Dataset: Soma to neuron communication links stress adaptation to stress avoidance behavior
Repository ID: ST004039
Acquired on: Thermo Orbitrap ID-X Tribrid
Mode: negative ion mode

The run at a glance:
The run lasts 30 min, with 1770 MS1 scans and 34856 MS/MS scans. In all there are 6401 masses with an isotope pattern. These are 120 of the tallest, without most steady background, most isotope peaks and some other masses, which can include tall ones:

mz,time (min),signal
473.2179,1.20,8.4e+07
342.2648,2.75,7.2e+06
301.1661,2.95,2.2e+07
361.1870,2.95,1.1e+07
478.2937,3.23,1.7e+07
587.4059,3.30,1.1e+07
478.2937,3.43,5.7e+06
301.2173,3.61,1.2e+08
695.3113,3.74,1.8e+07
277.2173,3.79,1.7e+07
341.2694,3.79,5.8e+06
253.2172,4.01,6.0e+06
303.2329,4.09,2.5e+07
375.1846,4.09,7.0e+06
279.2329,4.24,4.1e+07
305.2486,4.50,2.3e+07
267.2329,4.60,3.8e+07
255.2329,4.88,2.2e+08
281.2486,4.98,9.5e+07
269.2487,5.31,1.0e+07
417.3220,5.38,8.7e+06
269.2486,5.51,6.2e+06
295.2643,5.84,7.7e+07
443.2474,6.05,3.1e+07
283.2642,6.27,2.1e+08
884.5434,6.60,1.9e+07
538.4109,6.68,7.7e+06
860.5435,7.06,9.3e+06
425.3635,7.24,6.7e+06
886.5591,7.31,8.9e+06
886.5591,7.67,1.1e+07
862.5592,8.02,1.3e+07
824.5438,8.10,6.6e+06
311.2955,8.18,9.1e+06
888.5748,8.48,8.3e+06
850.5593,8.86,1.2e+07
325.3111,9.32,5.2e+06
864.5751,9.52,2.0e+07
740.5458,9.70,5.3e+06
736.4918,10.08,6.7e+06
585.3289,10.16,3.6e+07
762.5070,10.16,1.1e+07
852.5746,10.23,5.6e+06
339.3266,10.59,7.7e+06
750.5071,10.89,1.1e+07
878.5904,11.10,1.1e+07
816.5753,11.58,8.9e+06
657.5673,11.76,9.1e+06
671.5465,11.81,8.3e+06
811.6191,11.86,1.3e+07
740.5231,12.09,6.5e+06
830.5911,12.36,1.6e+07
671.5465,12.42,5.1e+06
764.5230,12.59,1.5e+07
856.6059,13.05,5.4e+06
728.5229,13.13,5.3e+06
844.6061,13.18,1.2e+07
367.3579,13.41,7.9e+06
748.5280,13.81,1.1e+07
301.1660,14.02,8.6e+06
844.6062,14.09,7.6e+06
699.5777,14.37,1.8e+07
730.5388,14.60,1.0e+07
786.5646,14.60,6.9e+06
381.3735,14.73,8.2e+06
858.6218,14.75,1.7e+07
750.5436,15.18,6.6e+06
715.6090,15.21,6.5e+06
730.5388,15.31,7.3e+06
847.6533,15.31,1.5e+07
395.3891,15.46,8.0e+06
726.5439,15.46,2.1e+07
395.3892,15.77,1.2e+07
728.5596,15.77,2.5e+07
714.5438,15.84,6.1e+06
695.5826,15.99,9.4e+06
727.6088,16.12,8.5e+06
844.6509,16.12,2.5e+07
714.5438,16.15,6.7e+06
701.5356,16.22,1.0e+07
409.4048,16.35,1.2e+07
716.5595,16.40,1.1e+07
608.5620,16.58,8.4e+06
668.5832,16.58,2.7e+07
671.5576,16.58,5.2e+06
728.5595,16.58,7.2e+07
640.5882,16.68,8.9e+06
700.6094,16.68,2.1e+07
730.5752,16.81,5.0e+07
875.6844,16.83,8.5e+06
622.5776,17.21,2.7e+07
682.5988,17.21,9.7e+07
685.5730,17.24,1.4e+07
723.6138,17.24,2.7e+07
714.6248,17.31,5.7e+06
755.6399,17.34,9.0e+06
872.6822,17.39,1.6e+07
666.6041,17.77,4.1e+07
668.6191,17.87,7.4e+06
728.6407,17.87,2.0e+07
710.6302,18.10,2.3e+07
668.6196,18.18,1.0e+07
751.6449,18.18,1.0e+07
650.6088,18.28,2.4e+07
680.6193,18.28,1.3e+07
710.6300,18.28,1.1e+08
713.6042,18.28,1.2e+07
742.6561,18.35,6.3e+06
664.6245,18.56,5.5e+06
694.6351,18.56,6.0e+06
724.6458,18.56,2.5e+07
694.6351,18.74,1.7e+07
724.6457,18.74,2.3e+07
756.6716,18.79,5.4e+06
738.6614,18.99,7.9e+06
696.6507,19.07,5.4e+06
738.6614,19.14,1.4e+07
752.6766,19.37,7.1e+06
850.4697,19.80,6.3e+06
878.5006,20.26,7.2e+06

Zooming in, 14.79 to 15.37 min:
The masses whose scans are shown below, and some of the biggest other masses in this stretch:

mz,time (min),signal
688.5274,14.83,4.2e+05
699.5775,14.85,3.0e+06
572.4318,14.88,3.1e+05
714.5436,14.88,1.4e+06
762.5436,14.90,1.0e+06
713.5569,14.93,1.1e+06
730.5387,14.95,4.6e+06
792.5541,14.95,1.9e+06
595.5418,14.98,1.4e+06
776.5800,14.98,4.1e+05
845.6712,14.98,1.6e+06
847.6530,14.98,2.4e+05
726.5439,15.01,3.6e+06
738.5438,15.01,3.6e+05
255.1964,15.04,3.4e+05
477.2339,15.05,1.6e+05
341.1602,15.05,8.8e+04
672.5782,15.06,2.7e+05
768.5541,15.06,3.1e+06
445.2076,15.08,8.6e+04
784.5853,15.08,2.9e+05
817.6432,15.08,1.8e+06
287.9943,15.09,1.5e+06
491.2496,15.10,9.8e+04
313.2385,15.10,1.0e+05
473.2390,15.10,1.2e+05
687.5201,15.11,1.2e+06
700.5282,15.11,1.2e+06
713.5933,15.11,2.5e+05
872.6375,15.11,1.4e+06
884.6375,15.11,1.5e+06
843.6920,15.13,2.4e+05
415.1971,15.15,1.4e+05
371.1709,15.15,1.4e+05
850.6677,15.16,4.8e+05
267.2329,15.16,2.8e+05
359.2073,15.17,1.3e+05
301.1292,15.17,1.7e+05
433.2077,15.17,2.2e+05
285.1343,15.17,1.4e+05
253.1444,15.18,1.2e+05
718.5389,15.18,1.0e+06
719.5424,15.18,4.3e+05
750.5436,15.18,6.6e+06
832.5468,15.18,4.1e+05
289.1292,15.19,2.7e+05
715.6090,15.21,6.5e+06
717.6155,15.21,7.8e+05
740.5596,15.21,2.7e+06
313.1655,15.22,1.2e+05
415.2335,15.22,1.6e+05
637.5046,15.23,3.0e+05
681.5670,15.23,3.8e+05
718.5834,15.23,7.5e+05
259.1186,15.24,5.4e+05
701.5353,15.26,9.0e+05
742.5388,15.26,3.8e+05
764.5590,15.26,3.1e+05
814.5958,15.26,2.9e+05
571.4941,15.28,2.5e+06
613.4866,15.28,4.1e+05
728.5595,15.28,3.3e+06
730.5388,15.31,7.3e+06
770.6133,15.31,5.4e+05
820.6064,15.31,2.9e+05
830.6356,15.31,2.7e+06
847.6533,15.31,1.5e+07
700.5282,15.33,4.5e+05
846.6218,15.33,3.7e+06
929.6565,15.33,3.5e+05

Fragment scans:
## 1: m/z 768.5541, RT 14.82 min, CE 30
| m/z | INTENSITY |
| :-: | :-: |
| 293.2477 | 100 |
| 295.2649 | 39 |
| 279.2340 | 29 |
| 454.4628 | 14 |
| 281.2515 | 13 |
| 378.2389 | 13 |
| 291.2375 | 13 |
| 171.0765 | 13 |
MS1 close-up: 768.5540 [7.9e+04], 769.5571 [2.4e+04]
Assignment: Best ion formula, uncertain: C43H79NO8P-.
Assigned peaks:
m/z 293.2477 C19H33O2-
m/z 295.2649 C19H35O2-
m/z 454.4628 C29H60NO2-

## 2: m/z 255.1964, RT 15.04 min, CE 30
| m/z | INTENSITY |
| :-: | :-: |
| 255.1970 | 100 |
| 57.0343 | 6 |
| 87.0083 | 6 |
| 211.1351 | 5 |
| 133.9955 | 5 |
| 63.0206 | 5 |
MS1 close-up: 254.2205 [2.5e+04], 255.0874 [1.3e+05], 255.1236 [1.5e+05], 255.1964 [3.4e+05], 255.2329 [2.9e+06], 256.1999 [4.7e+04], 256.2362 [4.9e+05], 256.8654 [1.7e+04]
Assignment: Ion formula C15H27O3-; adduct and structure open. The spectrum may be mixed.

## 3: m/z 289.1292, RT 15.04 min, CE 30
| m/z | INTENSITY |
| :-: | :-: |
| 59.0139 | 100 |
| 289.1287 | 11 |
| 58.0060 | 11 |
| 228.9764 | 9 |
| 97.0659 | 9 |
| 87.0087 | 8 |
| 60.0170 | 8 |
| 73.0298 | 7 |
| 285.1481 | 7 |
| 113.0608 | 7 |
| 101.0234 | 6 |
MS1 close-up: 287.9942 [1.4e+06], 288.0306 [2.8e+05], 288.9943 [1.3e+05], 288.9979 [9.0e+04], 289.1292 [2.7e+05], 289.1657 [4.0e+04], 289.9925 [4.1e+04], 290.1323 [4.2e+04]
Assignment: Best ion formula, uncertain: C13H21O7-. The spectrum may be mixed.
Assigned peaks:
m/z 59.0139 C2H3O2-
m/z 73.0298 C3H5O2-
m/z 87.0087 C3H3O3-
m/z 97.0659 C6H9O- loss of C7H12O6
m/z 113.0608 C6H9O2- loss of C7H12O5
m/z 289.1287 precursor

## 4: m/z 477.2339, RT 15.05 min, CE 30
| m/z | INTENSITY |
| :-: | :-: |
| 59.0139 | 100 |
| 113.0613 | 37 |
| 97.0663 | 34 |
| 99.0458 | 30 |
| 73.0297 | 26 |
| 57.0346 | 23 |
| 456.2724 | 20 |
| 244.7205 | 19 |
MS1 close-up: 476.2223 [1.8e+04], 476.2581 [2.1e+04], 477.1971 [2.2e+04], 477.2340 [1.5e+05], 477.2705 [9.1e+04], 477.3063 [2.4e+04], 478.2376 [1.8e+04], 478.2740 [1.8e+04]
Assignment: Best ion formula, uncertain: C22H37O11-.
Assigned peaks:
m/z 57.0346 C3H5O-
m/z 59.0139 C2H3O2-
m/z 73.0297 C3H5O2-
m/z 97.0663 C6H9O-
m/z 99.0458 C5H7O2-
m/z 113.0613 C6H9O2-

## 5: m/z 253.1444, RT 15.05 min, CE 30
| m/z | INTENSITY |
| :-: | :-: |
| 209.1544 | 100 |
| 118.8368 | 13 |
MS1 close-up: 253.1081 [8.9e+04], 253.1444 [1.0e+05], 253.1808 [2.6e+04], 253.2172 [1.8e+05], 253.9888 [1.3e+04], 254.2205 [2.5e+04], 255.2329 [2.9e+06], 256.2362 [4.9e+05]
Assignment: Likely formula C14H22O4 ([M-H]-, ion C14H21O4-). A better scan would help confirm this. The spectrum may be mixed.
Chance of each structure for C14H22O4 [M-H]-:
C=C1C(=O)OC(CCCCCCCC)C1C(=O)O: 23%
4-methyl-2-octyl-5-oxo-2H-furan-3-carboxylic acid, CCCCCCCCC1OC(=O)C(C)=C1C(=O)O: 5%
none of these: 72%
Assigned peaks:
m/z 209.1544 C13H21O2- loss of CO2

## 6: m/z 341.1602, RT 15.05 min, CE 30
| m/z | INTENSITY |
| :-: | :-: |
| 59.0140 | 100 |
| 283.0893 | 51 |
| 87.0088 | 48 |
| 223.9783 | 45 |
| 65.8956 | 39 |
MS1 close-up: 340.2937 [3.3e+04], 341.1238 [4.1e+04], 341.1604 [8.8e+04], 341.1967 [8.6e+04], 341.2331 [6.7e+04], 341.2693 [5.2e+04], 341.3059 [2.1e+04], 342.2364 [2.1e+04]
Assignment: Best ion formula, uncertain: C17H25O7-. The spectrum may be mixed.
Assigned peaks:
m/z 59.0140 C2H3O2-
m/z 87.0088 C3H3O3-

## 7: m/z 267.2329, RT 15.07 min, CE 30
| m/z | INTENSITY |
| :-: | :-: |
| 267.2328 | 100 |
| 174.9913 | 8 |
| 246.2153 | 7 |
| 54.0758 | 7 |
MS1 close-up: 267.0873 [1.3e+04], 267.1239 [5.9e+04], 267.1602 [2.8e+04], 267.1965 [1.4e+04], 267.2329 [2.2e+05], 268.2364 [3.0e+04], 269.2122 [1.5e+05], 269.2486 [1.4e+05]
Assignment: Best ion formula, uncertain: C17H31O2-. May be an in-source fragment.

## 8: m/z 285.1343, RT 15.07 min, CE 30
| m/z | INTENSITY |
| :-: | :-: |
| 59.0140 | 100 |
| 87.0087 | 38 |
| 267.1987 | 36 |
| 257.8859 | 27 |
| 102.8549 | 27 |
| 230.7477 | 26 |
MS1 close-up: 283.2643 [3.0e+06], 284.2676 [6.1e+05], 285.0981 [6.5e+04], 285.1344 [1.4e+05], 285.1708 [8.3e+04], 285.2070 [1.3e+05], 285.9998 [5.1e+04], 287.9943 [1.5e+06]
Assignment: Best ion formula, uncertain: C14H21O6-. A better scan would help confirm this. The spectrum may be mixed.
Assigned peaks:
m/z 59.0140 C2H3O2-
m/z 87.0087 C3H3O3- loss of C11H18O3

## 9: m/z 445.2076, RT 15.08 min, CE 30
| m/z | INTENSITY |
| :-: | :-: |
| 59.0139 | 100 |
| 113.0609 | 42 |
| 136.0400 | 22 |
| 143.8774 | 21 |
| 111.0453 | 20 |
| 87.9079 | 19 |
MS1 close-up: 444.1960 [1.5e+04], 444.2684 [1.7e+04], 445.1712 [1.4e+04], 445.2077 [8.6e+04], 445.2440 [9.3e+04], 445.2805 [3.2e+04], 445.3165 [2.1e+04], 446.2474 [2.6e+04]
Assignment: Best ion formula, uncertain: C21H33O10-. The spectrum may be mixed.
Assigned peaks:
m/z 59.0139 C2H3O2-
m/z 111.0453 C6H7O2-
m/z 113.0609 C6H9O2-

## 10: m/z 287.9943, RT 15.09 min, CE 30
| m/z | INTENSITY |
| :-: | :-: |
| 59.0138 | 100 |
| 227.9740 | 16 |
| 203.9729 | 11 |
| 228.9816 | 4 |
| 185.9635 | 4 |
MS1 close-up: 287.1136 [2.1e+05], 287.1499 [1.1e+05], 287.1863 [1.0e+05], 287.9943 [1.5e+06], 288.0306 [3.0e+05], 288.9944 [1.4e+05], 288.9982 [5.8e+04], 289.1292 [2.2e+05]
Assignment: Formula candidates: C6H11NO8PS- 0.40. Precursor loses C2H4O2 to 227.9740.

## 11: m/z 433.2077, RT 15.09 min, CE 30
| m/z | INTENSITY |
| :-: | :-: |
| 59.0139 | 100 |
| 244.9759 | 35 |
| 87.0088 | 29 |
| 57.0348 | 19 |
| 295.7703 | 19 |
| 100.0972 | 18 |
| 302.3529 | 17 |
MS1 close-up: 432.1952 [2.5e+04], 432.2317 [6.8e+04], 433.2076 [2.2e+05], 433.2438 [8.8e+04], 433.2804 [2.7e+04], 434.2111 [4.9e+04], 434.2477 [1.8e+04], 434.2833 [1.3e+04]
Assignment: Best ion formula, uncertain: C20H33O10-. A better scan would help confirm this.
Assigned peaks:
m/z 57.0348 C3H5O-
m/z 59.0139 C2H3O2-
m/z 87.0088 C3H3O3-

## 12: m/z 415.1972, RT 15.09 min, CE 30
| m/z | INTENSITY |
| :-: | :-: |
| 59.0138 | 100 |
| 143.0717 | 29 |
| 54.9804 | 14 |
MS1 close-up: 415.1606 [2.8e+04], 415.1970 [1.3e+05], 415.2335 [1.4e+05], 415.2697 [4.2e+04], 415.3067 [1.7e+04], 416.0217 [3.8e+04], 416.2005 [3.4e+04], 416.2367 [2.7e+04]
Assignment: Best ion formula, uncertain: C20H31O9-. A better scan would help confirm this. The spectrum may be mixed.
Assigned peaks:
m/z 59.0138 C2H3O2-
m/z 143.0717 C7H11O3-

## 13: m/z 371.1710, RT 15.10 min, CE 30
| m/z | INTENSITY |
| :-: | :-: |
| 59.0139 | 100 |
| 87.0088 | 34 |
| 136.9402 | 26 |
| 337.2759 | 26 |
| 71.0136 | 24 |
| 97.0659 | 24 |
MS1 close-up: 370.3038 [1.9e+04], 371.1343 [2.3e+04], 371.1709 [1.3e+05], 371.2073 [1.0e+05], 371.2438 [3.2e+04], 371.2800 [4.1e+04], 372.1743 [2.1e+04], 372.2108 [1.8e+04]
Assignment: Best ion formula, uncertain: C18H27O8-. The spectrum may be mixed.
Assigned peaks:
m/z 59.0139 C2H3O2-
m/z 71.0136 C3H3O2-
m/z 87.0088 C3H3O3-
m/z 97.0659 C6H9O-

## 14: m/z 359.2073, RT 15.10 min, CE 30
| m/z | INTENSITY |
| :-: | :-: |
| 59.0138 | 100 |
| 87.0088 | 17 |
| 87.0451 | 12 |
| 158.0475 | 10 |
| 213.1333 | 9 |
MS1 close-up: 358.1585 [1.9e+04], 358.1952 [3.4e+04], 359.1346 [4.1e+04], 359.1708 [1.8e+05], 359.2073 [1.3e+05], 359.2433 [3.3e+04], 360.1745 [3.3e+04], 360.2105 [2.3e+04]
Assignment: Best ion formula, uncertain: C18H31O7-. The spectrum may be mixed.
Assigned peaks:
m/z 59.0138 C2H3O2-
m/z 87.0088 C3H3O3-
m/z 87.0451 C4H7O2-

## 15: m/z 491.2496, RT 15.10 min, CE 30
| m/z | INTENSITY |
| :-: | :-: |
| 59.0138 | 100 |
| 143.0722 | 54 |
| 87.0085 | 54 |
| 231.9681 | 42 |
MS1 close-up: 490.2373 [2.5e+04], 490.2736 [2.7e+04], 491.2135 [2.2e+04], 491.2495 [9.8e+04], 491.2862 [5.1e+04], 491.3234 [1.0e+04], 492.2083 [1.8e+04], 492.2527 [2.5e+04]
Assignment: Best ion formula, uncertain: C23H39O11-.
Assigned peaks:
m/z 59.0138 C2H3O2-
m/z 87.0085 C3H3O3-
m/z 143.0722 C7H11O3-

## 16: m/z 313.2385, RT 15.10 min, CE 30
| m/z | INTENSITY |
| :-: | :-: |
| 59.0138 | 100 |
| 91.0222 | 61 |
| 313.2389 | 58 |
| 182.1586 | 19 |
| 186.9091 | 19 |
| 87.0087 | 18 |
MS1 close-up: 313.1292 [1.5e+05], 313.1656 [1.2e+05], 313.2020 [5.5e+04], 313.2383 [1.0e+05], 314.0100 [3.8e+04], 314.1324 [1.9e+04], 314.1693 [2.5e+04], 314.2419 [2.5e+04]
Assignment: Best ion formula, uncertain: C18H33O4-. The spectrum may be mixed.
Assigned peaks:
m/z 59.0138 C2H3O2-
m/z 87.0087 C3H3O3-
m/z 313.2389 precursor

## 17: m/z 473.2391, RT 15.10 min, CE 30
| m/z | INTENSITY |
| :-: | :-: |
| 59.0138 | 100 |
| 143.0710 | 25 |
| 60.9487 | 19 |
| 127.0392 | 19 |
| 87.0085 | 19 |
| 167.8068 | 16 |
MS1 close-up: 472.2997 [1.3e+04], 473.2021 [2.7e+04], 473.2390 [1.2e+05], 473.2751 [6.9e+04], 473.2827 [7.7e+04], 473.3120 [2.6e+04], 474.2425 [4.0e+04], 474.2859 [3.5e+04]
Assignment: Best ion formula, uncertain: C23H37O10-. A better scan would help confirm this. The spectrum may be mixed.
Assigned peaks:
m/z 59.0138 C2H3O2-
m/z 87.0085 C3H3O3-
m/z 127.0392 C6H7O3-
m/z 143.0710 C7H11O3-

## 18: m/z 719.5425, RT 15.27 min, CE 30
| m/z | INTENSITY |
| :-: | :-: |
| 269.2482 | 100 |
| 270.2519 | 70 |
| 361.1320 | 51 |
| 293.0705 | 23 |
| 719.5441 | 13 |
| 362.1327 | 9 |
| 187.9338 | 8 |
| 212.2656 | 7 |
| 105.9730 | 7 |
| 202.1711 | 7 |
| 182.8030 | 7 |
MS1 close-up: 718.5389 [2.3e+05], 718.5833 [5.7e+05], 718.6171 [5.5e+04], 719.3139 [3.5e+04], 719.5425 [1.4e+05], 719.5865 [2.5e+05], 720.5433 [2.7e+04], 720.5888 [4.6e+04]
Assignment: Ion formula C39H77NO8P-; adduct and structure open. What was isolated is the M+1 isotope of that ion. The spectrum may be mixed.

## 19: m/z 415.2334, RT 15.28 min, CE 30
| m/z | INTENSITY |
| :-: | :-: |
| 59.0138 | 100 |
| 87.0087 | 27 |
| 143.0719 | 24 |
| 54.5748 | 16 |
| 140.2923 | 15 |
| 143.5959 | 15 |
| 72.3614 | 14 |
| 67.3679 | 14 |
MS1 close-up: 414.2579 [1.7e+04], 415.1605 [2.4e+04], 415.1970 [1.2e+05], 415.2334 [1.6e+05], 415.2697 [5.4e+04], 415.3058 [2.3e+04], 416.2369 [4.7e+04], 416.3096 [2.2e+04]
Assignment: Ion formula C21H35O8-; adduct and structure open. The spectrum may be mixed.
Assigned peaks:
m/z 59.0138 C2H3O2-
m/z 87.0087 C3H3O3-
m/z 143.0719 C7H11O3-

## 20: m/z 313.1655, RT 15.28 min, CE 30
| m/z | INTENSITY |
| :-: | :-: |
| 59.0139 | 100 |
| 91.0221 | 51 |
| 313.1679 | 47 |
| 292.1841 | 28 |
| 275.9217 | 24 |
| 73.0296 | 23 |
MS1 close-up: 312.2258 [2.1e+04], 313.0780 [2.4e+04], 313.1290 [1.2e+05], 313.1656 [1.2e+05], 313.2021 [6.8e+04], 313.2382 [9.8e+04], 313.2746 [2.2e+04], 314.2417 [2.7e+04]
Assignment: Best ion formula, uncertain: C16H25O6-. The spectrum may be mixed.
Assigned peaks:
m/z 59.0139 C2H3O2-
m/z 73.0296 C3H5O2-
m/z 313.1679 precursor

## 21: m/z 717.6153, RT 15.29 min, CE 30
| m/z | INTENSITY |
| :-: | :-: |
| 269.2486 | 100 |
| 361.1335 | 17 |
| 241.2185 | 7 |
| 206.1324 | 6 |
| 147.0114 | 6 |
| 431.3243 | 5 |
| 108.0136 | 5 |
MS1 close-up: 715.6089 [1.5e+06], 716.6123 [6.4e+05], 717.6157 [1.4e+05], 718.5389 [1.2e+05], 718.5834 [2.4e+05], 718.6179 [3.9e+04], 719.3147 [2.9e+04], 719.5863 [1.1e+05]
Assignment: Best ion formula, uncertain: C42H83O8-. What was isolated is the M+2 isotope of that ion.

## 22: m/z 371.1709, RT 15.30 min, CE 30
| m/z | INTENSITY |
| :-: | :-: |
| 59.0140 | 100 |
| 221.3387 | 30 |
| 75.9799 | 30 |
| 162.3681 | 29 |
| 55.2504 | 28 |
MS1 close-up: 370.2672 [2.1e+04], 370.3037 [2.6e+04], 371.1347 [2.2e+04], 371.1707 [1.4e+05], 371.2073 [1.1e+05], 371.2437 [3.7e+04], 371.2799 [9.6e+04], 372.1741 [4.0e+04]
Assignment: Ion formula C18H27O8-; adduct and structure open. A better scan would help confirm this. The spectrum may be mixed.
Assigned peaks:
m/z 59.0140 C2H3O2-

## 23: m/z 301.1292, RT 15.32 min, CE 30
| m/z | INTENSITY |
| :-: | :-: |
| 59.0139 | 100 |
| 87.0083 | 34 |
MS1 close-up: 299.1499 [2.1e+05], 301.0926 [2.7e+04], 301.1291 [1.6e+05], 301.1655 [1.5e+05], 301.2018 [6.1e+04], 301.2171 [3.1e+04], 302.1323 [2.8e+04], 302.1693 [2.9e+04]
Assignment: Ion formula C14H21O7-; adduct and structure open.
Assigned peaks:
m/z 59.0139 C2H3O2-
m/z 87.0083 C3H3O3-

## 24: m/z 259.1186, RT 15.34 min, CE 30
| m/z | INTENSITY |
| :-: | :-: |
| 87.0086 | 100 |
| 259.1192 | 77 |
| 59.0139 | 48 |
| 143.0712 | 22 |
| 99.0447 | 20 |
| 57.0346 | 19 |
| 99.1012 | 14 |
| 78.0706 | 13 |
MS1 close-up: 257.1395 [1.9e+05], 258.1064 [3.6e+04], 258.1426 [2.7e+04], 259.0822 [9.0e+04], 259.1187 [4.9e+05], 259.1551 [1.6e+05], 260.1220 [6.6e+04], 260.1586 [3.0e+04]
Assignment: Ion formula C12H19O6-; adduct and structure open.
Assigned peaks:
m/z 57.0346 C3H5O-
m/z 59.0139 C2H3O2-
m/z 87.0086 C3H3O3- loss of C9H16O3
m/z 99.0447 C5H7O2- loss of C7H12O4
m/z 143.0712 C7H11O3- loss of C5H8O3
m/z 259.1192 precursor

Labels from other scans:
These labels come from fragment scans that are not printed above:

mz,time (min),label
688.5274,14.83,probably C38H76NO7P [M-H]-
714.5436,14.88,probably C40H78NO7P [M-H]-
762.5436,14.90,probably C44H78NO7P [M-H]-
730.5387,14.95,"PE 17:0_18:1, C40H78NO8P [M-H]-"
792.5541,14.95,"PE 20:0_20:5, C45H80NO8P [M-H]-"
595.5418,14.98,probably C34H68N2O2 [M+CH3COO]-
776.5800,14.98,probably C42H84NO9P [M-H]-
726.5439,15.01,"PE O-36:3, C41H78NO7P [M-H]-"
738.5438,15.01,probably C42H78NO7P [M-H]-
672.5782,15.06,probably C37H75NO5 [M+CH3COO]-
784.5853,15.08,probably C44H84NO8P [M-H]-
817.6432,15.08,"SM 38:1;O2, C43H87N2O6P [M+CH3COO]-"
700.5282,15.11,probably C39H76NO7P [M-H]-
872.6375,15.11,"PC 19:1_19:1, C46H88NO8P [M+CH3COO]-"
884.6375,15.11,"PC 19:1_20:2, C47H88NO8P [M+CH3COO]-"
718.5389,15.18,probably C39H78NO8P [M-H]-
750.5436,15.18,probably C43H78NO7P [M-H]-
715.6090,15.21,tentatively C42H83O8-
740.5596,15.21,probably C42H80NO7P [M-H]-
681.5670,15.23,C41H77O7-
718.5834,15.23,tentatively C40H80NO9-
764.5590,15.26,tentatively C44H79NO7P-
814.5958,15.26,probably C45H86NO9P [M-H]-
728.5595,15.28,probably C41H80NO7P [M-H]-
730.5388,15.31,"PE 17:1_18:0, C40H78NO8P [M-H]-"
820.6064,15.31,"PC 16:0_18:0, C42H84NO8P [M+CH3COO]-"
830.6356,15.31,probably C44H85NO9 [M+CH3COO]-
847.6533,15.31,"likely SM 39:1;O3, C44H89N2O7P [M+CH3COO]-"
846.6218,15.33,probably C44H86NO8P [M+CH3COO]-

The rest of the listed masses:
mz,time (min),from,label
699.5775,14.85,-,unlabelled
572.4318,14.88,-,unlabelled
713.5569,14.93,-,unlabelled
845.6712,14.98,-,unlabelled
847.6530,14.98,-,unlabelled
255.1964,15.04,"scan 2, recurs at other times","probably C15H27O3- (the spectrum may be mixed) (perhaps background, or a peak's tail)"
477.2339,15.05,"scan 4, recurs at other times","tentatively C22H37O11- (perhaps background, or a peak's tail)"
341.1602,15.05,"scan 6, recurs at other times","tentatively C17H25O7- (the spectrum may be mixed) (perhaps background, or a peak's tail)"
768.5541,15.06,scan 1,tentatively C43H79NO8P-
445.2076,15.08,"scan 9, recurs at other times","tentatively C21H33O10- (the spectrum may be mixed) (perhaps background, or a peak's tail)"
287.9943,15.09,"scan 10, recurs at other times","unlabelled (perhaps background, or a peak's tail)"
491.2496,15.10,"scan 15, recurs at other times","tentatively C23H39O11- (perhaps background, or a peak's tail)"
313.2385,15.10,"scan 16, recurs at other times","tentatively C18H33O4- (the spectrum may be mixed) (perhaps background, or a peak's tail)"
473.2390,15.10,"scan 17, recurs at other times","tentatively C23H37O10- (the spectrum may be mixed) (perhaps background, or a peak's tail)"
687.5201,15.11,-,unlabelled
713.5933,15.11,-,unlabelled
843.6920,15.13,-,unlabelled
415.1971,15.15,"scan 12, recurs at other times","tentatively C20H31O9- (the spectrum may be mixed) (perhaps background, or a peak's tail)"
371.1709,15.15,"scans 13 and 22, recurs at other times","tentatively C18H27O8- (the spectrum may be mixed) (perhaps background, or a peak's tail)"
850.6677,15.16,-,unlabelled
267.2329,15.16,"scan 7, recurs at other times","tentatively C17H31O2- (perhaps background, or a peak's tail)"
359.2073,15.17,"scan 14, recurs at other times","tentatively C18H31O7- (the spectrum may be mixed) (perhaps background, or a peak's tail)"
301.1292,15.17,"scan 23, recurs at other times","C14H21O7- (perhaps background, or a peak's tail)"
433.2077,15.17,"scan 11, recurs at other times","tentatively C20H33O10- (perhaps background, or a peak's tail)"
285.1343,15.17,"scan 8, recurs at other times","tentatively C14H21O6- (the spectrum may be mixed) (perhaps background, or a peak's tail)"
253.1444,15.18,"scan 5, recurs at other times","probably C14H22O4 [M-H]- (the spectrum may be mixed) (perhaps background, or a peak's tail)"
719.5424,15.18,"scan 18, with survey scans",probably an isotope peak of 718.5389
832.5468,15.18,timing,probably [M-H+CH3COONa]- of the molecule that gives 750.5436 (C43H78NO7P)
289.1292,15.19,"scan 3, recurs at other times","tentatively C13H21O7- (the spectrum may be mixed) (perhaps background, or a peak's tail)"
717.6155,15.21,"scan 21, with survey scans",probably an isotope peak of 715.6090
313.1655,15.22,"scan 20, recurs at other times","tentatively C16H25O6- (the spectrum may be mixed) (perhaps background, or a peak's tail)"
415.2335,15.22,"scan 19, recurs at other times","C21H35O8- (the spectrum may be mixed) (perhaps background, or a peak's tail)"
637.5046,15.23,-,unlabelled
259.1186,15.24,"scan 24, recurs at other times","C12H19O6- (perhaps background, or a peak's tail)"
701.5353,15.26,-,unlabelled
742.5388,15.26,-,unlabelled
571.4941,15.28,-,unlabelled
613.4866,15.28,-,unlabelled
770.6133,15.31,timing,probably [M-H]- of the molecule that gives 830.6356 (C44H85NO9)
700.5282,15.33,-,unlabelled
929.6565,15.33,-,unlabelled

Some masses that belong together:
- At 15.18 min, 2 masses probably come from one molecule, C43H78NO7P: 750.5436 [M-H]- and 832.5468 [M-H+CH3COONa]-.
- At 15.31 min, 2 masses probably come from one molecule, C44H85NO9: 830.6356 [M+CH3COO]- and 770.6133 [M-H]-.